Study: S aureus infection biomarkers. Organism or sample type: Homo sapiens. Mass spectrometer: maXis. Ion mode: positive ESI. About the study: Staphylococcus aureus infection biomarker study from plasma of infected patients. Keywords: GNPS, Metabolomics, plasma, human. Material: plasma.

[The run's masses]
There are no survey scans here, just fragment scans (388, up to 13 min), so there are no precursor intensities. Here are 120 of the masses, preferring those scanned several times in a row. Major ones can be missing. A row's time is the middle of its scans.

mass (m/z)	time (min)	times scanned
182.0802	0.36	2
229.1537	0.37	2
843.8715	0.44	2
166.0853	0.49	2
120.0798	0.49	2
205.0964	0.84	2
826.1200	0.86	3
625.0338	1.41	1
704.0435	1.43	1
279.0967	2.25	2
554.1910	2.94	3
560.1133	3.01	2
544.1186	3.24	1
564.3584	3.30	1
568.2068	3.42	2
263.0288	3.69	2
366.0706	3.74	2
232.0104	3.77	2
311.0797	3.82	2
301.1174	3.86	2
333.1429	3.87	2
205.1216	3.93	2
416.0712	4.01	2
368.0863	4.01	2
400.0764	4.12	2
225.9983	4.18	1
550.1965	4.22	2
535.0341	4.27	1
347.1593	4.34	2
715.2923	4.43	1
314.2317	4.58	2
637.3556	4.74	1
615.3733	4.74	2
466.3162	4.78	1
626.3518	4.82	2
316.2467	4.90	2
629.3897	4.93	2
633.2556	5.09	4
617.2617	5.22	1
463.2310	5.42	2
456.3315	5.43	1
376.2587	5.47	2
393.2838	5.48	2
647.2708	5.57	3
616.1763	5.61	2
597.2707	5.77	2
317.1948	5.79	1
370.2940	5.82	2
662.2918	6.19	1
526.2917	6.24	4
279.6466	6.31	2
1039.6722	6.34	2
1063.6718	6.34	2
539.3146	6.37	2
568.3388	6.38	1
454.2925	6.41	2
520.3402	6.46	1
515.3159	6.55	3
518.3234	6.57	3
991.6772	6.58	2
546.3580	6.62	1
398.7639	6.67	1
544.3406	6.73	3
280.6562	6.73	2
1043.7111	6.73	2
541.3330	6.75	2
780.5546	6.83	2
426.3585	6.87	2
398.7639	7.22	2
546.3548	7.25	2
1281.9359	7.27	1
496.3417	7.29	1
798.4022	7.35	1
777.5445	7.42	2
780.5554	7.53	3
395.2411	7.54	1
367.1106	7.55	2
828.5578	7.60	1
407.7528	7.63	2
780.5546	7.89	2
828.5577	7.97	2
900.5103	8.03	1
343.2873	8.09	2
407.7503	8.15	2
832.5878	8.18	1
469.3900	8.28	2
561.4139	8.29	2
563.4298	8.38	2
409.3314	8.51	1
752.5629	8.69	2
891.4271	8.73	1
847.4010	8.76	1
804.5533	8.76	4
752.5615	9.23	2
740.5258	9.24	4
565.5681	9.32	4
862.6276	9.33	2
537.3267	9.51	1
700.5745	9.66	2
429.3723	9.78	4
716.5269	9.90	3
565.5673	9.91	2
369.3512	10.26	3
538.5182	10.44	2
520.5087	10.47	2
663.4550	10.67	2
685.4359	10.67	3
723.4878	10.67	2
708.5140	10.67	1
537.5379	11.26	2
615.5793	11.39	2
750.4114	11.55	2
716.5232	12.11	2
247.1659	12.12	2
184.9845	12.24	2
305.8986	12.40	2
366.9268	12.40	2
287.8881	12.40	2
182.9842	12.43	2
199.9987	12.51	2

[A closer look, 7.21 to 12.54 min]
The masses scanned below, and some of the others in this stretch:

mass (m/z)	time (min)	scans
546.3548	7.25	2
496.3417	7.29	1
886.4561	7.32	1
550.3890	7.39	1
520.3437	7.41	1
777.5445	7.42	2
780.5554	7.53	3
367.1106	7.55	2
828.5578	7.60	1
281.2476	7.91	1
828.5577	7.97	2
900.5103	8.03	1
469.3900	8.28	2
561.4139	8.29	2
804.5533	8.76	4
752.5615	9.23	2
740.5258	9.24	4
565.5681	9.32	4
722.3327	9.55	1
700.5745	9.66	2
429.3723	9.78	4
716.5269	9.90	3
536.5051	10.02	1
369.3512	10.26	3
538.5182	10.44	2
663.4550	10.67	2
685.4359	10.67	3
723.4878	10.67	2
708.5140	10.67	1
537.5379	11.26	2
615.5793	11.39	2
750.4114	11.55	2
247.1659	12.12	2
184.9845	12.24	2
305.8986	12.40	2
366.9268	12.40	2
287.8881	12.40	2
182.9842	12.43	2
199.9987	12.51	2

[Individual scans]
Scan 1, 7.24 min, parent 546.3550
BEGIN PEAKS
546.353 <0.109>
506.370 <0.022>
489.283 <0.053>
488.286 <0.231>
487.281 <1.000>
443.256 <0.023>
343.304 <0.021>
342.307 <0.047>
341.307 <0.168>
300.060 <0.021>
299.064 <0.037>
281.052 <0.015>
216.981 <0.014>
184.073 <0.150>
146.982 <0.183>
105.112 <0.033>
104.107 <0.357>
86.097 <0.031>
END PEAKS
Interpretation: LPC 18:0, C26H54NO7P, [M+Na]+ (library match). The spectrum gives chain length, not branching or attachment site. Compound class: lysophosphatidylcholine.
Assigned peaks:
  546.353 precursor
  487.281 C23H45NaO7P+ loss of C3H9N
  104.107 C5H14NO+
  86.097 C5H12N+

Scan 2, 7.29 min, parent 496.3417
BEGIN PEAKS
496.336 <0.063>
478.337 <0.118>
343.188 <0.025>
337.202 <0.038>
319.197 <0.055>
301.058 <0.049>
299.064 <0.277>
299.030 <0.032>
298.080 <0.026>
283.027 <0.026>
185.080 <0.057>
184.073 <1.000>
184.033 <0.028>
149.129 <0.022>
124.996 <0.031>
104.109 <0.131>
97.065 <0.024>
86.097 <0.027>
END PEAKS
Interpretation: Composition C24H51NO7P+; not identified further. Estimated probability 0.99. Likely class: Glycerophospholipids.
Assigned peaks:
  496.336 precursor
  185.080 C9H13O4+
  184.073 C5H15NO4P+

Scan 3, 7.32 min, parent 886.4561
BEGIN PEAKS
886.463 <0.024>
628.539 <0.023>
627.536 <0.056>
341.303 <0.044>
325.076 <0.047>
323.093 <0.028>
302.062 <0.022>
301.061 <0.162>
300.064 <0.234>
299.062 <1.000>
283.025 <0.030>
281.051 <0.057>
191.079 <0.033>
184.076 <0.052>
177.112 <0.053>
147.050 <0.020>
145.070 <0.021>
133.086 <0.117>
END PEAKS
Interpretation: Reads as siloxane background ion. Estimated probability 0.95.

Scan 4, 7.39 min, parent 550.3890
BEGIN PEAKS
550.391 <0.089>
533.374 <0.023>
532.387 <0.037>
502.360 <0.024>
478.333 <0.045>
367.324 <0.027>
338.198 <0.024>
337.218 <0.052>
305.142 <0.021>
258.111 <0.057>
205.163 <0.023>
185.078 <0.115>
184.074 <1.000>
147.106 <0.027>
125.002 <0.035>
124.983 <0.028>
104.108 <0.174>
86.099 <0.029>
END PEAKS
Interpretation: Lipid: LPC 20:1 (C28H56NO7P, [M+H]+).
Assigned peaks:
  550.391 precursor
  478.333 C24H49NO6P+ loss of C4H8O
  104.108 C5H14NO+

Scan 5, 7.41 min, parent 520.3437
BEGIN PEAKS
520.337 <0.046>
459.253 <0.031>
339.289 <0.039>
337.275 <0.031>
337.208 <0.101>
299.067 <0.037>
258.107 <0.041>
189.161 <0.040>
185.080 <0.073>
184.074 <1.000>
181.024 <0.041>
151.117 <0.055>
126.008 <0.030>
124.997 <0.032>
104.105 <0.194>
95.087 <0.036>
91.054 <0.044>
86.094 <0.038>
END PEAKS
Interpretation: Probably LPC 18:2, C26H50NO7P, as [M+H]+. Estimated probability 0.76.
Assigned peaks:
  520.337 precursor
  258.107 C8H21NO6P+
  189.161 C14H21+
  181.024 C5H10O5P+
  104.105 C5H14NO+
  91.054 C7H7+

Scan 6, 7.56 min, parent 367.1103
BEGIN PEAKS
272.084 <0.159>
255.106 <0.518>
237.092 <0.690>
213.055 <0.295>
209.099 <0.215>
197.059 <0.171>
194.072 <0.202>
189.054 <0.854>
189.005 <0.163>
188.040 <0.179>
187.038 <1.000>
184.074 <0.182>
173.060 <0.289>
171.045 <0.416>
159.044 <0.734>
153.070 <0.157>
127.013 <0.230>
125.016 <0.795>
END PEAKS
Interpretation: Level 3: C22H19ClO3 | [M+H]+ | Atovaquone or isomer | c1ccc2c(c1)C(=O)C(=O)C(C1CCC(c3ccc(Cl)cc3)CC1)=C2O Ambiguous: O=C1C(O)=C(C2CCC(c3ccc(Cl)cc3)CC2)C(=O)c2ccccc21 fits too. Belongs to Benzenoids > Naphthalenes.
Assigned peaks:
  237.092 C16H13O2+ loss of C6H7ClO
  213.055 C13H9O3+ loss of C9H11Cl
  197.059 C13H9O2+ loss of C9H11ClO
  189.054 C11H9O3+ loss of C11H11Cl
  187.038 C11H7O3+ loss of C11H13Cl
  173.060 C11H9O2+ loss of C11H11ClO
  171.045 C11H7O2+ loss of C11H13ClO
  159.044 C10H7O2+
  153.070 C12H9+
  125.016 C7H6Cl+

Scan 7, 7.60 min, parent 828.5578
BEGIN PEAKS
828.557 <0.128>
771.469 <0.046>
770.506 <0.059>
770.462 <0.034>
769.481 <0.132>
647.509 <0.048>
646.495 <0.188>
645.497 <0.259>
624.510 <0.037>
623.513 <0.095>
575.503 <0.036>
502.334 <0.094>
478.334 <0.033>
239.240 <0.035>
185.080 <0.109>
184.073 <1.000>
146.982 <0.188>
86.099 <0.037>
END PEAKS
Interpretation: Tentative composition C46H80NNaO8P+. This scan alone may not settle the call. Estimated probability 0.66.
Assigned peaks:
  828.557 precursor
  769.481 C43H71NaO8P+ loss of C3H9N
  185.080 C9H13O4+

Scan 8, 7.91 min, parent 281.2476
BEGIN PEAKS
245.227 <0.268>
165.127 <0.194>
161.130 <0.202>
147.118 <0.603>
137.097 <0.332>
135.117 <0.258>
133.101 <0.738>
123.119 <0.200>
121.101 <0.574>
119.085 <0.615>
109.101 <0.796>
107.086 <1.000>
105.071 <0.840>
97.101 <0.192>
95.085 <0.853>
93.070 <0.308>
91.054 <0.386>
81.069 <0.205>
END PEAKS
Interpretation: Composition C18H33O2+; not identified further. Estimated probability 1.00. Likely class: Fatty Acyls.
Assigned peaks:
  245.227 C18H29+ loss of 2 H2O
  165.127 C11H17O+ loss of C7H16O
  147.118 C11H15+
  137.097 C9H13O+ loss of C9H20O
  135.117 C10H15+ loss of C8H18O2
  133.101 C10H13+
  121.101 C9H13+ loss of C9H20O2
  119.085 C9H11+
  109.101 C8H13+ loss of C10H20O2
  107.086 C8H11+ loss of C10H22O2
  105.071 C8H9+
  97.101 C7H13+ loss of C11H20O2
  95.085 C7H11+ loss of C11H22O2
  93.070 C7H9+ loss of C11H24O2
  91.054 C7H7+
  81.069 C6H9+

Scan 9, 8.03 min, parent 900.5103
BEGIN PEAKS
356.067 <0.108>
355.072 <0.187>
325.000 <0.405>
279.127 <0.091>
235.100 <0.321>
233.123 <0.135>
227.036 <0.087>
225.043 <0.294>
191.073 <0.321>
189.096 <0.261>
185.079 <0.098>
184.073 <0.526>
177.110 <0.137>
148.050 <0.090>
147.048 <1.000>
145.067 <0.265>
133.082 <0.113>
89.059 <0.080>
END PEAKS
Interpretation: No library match. No formula scored well. Low-mass fragments fit 89.059 C4H9O2+.

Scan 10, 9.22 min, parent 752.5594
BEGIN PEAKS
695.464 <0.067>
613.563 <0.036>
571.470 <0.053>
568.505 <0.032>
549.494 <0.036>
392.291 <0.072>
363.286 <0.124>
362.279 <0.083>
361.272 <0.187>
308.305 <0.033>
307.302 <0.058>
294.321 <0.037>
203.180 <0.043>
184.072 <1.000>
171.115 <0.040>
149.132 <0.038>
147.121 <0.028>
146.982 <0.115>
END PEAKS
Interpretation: Tentative composition C43H79NO7P+.
Assigned peaks:
  571.470 C37H63O4+ loss of C6H16NO3P
  363.286 C23H39O3+
  361.272 C23H37O3+
  307.302 C21H39O+
  203.180 C15H23+
  184.072 C5H15NO4P+
  171.115 C13H15+

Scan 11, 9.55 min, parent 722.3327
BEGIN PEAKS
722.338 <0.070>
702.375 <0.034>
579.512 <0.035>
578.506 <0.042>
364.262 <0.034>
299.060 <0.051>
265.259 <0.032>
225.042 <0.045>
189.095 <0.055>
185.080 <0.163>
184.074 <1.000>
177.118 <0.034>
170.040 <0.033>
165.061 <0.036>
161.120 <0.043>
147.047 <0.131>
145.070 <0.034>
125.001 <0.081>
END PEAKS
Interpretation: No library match. No formula scored well.

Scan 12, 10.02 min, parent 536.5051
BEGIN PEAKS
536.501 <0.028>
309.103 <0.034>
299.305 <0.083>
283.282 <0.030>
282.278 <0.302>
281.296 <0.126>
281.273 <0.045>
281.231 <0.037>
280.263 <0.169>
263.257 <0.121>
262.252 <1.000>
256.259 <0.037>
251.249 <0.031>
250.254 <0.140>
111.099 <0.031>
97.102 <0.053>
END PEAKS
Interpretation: A weak lead: Cer 34:2;O2, C34H65NO3, [M+H]+. Estimated probability 0.53.
Assigned peaks:
  536.501 precursor
  282.278 C18H36NO+
  280.263 C18H34NO+
  262.252 C18H32N+
  250.254 C17H32N+
  97.102 C7H13+

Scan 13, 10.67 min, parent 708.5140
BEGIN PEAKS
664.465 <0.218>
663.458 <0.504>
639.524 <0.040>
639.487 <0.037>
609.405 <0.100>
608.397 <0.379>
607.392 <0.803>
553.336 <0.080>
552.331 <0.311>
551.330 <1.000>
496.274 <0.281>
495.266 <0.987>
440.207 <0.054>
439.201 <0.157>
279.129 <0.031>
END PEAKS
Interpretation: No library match. Tentative formulas, best first: C37H75NO9P+, score 0.18. Precursor loses C2H7N to 663.458.

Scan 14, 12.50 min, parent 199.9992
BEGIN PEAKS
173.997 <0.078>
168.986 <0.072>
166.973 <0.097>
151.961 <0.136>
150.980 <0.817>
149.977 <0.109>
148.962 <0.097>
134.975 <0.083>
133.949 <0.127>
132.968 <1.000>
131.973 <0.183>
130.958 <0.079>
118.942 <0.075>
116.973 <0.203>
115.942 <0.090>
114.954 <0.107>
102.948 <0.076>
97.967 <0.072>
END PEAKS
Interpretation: Reads as inorganic or metal-containing ion. This scan alone may not settle the call. Estimated probability 0.78.

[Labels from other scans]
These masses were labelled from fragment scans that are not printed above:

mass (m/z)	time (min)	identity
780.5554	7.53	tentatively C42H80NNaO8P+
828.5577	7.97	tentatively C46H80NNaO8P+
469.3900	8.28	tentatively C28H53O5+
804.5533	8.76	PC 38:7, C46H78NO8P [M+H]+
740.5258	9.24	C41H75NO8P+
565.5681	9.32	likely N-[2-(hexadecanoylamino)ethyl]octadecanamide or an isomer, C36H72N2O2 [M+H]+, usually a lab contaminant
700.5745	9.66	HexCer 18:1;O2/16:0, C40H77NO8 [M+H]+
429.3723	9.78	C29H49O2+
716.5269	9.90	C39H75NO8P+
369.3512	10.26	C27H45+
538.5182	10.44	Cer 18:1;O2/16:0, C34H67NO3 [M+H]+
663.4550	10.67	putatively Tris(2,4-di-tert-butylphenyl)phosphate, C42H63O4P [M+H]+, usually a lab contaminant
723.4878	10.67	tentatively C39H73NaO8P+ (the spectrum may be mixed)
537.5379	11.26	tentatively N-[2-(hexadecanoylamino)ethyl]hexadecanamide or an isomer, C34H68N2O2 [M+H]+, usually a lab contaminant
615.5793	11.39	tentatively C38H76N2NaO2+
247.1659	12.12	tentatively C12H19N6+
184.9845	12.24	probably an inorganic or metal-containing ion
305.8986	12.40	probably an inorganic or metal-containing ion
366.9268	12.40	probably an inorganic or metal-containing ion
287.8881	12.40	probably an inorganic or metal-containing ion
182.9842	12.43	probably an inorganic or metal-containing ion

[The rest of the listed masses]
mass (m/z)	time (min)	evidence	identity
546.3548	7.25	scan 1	putatively LPC 18:0, C26H54NO7P [M+Na]+
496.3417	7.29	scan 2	C24H51NO7P+
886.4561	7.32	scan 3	probably a siloxane background ion
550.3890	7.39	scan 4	LPC 20:1, C28H56NO7P [M+H]+
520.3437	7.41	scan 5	likely LPC 18:2, C26H50NO7P [M+H]+
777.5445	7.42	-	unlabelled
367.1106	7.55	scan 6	tentatively Atovaquone or an isomer, C22H19ClO3 [M+H]+
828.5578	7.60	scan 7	tentatively C46H80NNaO8P+
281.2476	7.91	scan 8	C18H33O2+
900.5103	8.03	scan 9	unlabelled
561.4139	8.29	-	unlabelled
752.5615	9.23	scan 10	tentatively C43H79NO7P+
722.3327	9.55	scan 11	unlabelled
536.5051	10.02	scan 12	tentatively Cer 34:2;O2, C34H65NO3 [M+H]+
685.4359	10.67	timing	probably [M+Na]+ of the molecule that gives 663.4550 (putatively Tris(2,4-di-tert-butylphenyl)phosphate), usually a lab contaminant
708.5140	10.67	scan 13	unlabelled
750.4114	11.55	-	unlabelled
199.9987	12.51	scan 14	probably an inorganic or metal-containing ion

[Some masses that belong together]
- At 10.67 min, 2 masses probably come from one molecule, putatively Tris(2,4-di-tert-butylphenyl)phosphate (C42H63O4P), usually a lab contaminant: 663.4550 [M+H]+ and 685.4359 [M+Na]+.